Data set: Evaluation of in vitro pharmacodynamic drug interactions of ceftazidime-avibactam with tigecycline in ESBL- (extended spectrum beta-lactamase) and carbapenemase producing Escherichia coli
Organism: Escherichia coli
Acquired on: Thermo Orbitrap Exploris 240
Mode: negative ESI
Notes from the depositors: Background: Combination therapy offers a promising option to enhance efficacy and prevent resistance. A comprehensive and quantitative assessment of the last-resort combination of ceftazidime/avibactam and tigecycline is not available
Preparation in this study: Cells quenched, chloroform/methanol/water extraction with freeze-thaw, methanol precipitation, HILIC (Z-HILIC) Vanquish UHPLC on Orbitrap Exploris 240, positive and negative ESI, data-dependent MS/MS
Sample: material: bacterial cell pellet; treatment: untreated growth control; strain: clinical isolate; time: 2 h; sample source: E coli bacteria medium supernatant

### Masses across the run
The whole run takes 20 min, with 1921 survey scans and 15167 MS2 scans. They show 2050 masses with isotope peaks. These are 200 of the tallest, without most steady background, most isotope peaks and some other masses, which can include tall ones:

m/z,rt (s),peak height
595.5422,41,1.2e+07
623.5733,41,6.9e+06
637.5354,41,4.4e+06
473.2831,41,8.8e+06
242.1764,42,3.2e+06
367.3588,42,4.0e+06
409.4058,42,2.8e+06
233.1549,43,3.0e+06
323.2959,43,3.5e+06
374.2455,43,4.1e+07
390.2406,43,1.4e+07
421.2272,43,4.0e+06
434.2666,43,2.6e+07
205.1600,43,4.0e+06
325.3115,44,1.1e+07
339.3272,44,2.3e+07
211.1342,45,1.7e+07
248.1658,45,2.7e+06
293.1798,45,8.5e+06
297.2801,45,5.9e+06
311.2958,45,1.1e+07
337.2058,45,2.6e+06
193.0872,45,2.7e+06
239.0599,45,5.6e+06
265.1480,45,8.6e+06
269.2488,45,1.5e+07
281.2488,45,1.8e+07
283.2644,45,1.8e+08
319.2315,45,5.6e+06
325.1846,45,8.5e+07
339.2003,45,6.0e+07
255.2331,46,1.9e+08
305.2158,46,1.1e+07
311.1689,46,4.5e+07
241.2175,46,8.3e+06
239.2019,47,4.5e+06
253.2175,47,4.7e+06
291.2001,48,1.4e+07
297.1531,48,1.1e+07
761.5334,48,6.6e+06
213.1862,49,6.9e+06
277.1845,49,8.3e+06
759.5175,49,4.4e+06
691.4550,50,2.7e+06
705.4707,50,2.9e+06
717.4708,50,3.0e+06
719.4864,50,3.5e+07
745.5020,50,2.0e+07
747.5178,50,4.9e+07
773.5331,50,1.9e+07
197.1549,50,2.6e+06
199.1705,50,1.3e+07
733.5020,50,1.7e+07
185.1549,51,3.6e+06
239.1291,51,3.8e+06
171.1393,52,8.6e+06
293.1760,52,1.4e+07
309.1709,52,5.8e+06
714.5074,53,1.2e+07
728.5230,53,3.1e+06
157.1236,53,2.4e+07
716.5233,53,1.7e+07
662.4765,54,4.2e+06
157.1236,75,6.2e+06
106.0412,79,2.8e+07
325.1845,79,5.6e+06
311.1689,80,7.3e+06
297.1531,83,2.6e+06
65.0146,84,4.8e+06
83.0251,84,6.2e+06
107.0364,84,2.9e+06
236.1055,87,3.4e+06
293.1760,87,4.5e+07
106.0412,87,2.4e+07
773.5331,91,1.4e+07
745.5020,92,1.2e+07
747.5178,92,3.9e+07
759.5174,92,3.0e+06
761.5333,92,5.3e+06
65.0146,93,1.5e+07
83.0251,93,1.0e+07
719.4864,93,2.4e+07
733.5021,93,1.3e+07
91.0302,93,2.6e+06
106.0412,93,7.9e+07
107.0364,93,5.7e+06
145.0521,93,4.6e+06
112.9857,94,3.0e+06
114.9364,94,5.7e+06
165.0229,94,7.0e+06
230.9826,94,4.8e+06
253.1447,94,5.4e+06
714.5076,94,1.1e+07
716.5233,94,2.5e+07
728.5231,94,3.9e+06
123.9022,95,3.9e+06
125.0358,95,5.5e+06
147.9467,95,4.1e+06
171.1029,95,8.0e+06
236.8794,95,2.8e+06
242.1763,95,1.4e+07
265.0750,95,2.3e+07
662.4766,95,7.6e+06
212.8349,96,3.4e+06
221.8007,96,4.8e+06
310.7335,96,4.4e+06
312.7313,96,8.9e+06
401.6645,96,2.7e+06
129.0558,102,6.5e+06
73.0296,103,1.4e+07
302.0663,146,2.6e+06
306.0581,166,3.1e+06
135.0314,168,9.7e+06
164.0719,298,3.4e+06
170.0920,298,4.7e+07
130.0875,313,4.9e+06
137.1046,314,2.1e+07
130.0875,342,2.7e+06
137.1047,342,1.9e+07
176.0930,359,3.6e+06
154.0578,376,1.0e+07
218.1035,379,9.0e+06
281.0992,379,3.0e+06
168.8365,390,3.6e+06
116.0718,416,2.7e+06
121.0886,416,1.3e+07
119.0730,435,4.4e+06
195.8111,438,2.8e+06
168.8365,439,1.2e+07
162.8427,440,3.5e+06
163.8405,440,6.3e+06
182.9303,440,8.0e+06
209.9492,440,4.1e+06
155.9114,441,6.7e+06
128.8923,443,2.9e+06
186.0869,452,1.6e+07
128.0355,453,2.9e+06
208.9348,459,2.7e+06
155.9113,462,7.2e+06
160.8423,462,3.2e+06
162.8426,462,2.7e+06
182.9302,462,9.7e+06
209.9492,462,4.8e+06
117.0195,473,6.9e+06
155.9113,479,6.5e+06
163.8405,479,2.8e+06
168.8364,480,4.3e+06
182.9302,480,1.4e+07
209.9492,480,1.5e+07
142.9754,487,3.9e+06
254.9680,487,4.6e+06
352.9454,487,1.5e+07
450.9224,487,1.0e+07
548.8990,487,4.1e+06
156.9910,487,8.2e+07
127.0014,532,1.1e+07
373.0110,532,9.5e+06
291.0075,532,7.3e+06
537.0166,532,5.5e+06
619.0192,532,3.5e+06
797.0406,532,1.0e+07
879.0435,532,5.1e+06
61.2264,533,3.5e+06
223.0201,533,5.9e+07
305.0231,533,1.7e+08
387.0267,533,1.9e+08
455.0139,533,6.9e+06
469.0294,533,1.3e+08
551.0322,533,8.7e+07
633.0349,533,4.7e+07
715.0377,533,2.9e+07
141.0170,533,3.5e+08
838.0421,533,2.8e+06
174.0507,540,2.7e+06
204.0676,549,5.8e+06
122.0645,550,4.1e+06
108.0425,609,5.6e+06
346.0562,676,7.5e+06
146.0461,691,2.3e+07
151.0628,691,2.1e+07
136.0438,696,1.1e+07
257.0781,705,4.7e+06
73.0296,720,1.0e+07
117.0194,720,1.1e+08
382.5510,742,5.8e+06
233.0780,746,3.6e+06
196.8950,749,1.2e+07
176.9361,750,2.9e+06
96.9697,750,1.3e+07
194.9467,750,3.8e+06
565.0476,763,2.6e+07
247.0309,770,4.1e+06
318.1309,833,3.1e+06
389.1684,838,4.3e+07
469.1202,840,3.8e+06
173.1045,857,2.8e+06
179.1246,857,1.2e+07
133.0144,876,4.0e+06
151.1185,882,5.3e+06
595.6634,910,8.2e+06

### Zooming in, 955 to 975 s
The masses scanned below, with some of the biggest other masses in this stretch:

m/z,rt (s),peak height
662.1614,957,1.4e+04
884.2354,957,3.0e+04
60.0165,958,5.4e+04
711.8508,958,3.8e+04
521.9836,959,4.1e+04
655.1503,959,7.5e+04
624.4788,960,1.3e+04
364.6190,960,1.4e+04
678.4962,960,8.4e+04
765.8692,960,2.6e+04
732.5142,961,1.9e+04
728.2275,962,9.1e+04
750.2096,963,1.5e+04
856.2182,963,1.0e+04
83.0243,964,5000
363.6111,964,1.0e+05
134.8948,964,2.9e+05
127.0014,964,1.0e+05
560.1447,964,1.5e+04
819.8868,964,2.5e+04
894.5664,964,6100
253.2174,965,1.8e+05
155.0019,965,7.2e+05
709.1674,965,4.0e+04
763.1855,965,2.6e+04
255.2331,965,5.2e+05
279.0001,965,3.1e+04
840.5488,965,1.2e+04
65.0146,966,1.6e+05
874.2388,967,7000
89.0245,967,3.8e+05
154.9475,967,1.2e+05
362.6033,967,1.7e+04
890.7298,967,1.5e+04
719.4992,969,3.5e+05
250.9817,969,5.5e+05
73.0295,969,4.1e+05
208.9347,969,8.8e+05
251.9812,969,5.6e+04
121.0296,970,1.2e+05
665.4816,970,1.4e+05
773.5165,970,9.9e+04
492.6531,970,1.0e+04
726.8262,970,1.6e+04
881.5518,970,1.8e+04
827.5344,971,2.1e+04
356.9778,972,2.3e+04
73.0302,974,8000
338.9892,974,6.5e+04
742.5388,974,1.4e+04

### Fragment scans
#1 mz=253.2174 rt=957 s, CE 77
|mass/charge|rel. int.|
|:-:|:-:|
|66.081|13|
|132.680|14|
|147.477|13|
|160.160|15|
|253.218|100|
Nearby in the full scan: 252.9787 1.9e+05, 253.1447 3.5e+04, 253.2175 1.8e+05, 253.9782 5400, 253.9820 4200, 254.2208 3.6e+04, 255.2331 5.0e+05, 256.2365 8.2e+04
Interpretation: Ion formula C16H29O2-; adduct and structure open. This scan alone may not settle the call. The spectrum may be mixed.

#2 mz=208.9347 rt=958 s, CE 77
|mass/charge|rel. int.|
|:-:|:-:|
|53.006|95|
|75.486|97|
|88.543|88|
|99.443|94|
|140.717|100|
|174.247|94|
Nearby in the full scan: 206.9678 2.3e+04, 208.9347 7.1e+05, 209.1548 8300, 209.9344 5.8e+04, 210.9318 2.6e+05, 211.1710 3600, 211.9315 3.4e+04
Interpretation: Ion formula probably C5H3Cl2N2OS-. This scan alone may not settle the call. Some main peaks are unassigned, so the spectrum may be mixed.

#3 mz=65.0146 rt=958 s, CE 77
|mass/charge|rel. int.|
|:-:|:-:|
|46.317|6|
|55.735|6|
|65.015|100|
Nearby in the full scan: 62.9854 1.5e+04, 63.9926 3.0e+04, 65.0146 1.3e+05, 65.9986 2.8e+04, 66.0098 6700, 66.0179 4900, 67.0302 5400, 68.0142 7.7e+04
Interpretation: Ion formula C3HN2-; adduct and structure open. This scan alone may not settle the call.

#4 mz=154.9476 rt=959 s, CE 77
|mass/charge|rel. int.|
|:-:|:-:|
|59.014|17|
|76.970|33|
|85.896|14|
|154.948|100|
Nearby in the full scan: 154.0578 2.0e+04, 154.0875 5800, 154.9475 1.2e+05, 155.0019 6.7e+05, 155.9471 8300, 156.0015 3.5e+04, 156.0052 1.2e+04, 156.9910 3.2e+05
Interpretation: Reads as inorganic or metal-containing ion. The spectrum may be mixed.

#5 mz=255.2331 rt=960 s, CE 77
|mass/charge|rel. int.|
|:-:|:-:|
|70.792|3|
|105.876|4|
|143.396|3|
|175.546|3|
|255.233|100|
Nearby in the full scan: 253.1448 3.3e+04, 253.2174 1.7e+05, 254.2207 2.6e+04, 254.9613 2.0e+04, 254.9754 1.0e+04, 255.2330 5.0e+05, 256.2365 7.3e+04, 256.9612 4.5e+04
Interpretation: Ion formula C16H31O2-; adduct and structure open. This scan alone may not settle the call.

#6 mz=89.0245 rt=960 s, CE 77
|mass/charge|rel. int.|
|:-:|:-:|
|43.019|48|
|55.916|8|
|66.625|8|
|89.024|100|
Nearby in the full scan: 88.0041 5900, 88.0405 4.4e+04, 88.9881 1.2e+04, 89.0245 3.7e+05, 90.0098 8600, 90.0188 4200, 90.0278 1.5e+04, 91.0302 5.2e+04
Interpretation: Ion formula C3H5O3-; adduct and structure open.
Annotated peaks: 89.024 C3H5O3- (precursor) | 43.019 C2H3O-

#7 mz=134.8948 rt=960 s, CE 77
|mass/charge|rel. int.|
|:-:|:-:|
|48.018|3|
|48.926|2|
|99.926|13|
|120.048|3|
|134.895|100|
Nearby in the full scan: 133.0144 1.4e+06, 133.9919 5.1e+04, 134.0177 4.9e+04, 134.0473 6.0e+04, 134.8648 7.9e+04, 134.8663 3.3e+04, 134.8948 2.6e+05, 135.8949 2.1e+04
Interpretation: Reads as inorganic or metal-containing ion. This scan alone may not settle the call.

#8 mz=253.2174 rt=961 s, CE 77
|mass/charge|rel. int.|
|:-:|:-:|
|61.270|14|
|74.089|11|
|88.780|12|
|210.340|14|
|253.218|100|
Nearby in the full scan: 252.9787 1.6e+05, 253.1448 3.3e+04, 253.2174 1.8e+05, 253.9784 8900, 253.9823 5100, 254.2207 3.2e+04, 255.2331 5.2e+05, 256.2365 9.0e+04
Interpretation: Ion formula C16H29O2-; adduct and structure open. This scan alone may not settle the call. The spectrum may be mixed.

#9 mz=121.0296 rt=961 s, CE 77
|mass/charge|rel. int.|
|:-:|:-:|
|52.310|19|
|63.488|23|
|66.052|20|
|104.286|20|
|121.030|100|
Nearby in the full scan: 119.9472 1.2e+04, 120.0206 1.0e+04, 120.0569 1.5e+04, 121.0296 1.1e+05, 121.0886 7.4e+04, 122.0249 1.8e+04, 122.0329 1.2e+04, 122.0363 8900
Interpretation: Ion formula probably C7H5O2-. This scan alone may not settle the call.

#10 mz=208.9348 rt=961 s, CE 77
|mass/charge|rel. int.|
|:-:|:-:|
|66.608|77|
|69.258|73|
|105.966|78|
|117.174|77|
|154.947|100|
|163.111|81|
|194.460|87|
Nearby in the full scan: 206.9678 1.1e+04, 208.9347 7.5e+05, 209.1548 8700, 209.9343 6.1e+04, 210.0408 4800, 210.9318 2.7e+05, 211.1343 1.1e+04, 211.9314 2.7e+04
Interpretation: Ion formula probably C5H3Cl2N2OS-. This scan alone may not settle the call. Some main peaks are unassigned, so the spectrum may be mixed.

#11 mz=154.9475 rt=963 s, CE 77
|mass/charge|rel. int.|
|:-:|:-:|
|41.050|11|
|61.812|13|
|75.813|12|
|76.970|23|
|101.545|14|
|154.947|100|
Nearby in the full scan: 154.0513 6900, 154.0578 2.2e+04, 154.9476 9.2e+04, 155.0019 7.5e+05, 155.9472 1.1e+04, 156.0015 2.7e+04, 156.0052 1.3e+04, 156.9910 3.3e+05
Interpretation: Ion formula probably C2H3O4S2-. This scan alone may not settle the call. The spectrum may be mixed.

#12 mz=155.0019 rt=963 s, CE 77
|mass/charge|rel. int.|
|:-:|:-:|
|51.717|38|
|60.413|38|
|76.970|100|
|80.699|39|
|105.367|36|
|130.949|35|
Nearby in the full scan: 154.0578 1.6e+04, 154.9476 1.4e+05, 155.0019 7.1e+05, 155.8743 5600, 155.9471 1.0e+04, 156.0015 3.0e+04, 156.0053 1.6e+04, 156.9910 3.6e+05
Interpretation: Ion formula probably C3H7O5S-. This scan alone may not settle the call.

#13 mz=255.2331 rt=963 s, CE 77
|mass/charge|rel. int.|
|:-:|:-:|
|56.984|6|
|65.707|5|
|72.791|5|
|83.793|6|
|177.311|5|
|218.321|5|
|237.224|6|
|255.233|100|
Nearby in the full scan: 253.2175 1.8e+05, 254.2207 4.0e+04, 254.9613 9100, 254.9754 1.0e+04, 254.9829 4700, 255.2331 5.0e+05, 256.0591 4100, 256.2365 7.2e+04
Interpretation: Ion formula C16H31O2-; adduct and structure open. This scan alone may not settle the call.

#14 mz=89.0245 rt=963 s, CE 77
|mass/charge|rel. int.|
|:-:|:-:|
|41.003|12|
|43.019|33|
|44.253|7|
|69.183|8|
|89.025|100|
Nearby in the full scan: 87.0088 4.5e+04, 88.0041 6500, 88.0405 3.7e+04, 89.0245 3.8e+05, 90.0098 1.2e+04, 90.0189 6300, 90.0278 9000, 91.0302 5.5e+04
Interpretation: Ion formula C3H5O3-; adduct and structure open.
Annotated peaks: 89.025 C3H5O3- (precursor) | 43.019 C2H3O- | 41.003 C2HO-

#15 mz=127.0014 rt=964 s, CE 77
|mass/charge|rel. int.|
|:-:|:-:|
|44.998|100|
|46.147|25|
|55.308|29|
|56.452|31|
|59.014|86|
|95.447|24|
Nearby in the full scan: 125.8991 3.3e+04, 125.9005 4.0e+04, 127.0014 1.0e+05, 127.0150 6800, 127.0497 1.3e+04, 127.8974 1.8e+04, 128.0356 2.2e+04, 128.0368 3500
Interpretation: Probably not a sample metabolite as such: salt cluster ion, C3H4O4Na-.

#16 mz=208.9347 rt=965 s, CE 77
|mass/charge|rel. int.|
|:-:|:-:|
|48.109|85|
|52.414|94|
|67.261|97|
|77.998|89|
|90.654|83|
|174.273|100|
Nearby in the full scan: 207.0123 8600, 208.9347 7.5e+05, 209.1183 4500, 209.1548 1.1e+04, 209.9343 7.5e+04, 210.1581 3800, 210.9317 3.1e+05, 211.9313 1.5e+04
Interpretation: Ion formula probably C5H3Cl2N2OS-. This scan alone may not settle the call. Some main peaks are unassigned, so the spectrum may be mixed.

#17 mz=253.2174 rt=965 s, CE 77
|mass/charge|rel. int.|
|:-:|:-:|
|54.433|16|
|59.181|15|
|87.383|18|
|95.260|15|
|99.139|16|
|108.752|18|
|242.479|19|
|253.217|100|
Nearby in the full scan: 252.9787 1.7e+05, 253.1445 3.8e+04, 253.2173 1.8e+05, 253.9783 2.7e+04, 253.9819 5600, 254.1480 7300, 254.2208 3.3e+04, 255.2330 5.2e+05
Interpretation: Ion formula C16H29O2-; adduct and structure open. This scan alone may not settle the call. Some main peaks are unassigned, so the spectrum may be mixed. The spectrum may be mixed.

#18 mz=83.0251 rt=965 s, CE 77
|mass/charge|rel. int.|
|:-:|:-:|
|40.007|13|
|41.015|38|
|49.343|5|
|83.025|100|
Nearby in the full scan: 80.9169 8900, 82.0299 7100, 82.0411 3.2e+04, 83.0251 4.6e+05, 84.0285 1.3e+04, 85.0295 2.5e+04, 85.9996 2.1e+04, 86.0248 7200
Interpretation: Likely formula C3H4N2O ([M-H]-, ion C3H3N2O-).
Possible structures for C3H4N2O [M-H]- (probability): 0.17 N-cyanoacetamide, CC(=O)NC#N | 0.04 5-methyl-1,2,4-oxadiazole, Cc1ncno1 | 0.79 not listed

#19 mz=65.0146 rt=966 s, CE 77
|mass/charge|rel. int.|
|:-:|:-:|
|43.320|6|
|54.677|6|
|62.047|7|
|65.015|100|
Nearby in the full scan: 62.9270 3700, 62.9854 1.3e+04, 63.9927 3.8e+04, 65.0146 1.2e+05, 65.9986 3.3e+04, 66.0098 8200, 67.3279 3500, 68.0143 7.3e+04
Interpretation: Ion formula probably C3HN2-. This scan alone may not settle the call.

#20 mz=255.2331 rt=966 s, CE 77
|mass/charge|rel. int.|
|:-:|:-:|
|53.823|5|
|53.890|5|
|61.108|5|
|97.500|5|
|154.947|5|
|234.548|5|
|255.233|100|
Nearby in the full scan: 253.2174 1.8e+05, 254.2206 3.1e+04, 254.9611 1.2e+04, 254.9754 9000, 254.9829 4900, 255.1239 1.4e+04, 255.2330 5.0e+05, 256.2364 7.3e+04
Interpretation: Ion formula C16H31O2-; adduct and structure open. This scan alone may not settle the call.

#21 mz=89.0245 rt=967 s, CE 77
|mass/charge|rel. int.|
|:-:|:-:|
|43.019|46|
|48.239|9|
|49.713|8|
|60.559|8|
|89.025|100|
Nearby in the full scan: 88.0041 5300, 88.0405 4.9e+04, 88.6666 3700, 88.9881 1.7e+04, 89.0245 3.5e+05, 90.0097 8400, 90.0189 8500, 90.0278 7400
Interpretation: Ion formula C3H5O3-; adduct and structure open. This scan alone may not settle the call.
Annotated peaks: 89.025 C3H5O3- (precursor) | 43.019 C2H3O-

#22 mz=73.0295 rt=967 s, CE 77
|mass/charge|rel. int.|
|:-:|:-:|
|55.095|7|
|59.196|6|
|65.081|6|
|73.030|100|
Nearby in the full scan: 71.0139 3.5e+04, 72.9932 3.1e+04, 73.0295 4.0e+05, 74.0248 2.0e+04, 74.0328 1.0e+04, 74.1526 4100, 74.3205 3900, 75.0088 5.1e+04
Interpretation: Ion formula probably C3H5O2-. This scan alone may not settle the call.

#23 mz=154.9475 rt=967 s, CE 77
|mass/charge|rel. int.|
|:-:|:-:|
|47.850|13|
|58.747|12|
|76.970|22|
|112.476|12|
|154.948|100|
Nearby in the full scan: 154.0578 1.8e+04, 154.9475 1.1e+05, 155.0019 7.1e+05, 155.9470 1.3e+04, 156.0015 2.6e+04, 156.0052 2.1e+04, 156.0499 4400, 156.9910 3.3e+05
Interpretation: Ion formula probably C2H3O4S2-. This scan alone may not settle the call. The spectrum may be mixed.

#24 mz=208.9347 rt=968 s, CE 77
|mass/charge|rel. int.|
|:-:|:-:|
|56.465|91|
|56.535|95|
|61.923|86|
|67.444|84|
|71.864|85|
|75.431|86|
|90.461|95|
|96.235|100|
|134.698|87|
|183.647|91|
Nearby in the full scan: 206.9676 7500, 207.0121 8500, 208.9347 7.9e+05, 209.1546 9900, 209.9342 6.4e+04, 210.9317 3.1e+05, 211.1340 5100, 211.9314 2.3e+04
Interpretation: Ion formula probably C5H3Cl2N2OS-. This scan alone may not settle the call. Some main peaks are unassigned, so the spectrum may be mixed.

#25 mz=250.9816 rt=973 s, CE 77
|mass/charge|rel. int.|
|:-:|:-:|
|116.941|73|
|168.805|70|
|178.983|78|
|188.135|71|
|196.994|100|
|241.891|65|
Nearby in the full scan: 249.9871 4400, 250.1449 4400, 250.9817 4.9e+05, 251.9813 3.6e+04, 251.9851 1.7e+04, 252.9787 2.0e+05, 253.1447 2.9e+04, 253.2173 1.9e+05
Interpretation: Reads as inorganic or metal-containing ion.

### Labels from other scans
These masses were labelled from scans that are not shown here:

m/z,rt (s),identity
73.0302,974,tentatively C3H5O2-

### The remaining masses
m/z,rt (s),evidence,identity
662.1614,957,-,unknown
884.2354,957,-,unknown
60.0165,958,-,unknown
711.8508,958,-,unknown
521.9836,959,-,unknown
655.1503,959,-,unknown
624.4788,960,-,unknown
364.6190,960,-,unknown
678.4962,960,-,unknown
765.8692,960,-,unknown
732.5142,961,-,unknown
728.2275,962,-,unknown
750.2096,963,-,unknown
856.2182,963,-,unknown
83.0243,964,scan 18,probably C3H4N2O [M-H]-
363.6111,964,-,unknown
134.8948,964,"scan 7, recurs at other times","probably an inorganic or metal-containing ion (perhaps background, or a peak's tail)"
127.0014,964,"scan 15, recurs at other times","probably a salt cluster ion (perhaps background, or a peak's tail)"
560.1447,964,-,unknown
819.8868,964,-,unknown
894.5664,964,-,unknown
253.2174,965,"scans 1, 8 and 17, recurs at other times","probably C16H29O2- (the spectrum may be mixed) (perhaps background, or a peak's tail)"
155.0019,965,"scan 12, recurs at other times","tentatively C3H7O5S- (perhaps background, or a peak's tail)"
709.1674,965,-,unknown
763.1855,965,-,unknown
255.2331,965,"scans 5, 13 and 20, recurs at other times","probably C16H31O2- (perhaps background, or a peak's tail)"
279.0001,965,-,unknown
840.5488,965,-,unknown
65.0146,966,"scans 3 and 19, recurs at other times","probably C3HN2- (perhaps background, or a peak's tail)"
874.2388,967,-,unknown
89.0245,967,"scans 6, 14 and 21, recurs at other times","C3H5O3- (perhaps background, or a peak's tail)"
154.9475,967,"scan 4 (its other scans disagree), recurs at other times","probably an inorganic or metal-containing ion (perhaps background, or a peak's tail)"
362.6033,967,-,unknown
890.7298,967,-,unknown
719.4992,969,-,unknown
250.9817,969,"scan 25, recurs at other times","probably an inorganic or metal-containing ion (perhaps background, or a peak's tail)"
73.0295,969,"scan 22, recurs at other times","tentatively C3H5O2- (perhaps background, or a peak's tail)"
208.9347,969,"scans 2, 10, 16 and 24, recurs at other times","tentatively C5H3Cl2N2OS- (the spectrum may be mixed) (perhaps background, or a peak's tail)"
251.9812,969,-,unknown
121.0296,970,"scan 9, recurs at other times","tentatively C7H5O2- (perhaps background, or a peak's tail)"
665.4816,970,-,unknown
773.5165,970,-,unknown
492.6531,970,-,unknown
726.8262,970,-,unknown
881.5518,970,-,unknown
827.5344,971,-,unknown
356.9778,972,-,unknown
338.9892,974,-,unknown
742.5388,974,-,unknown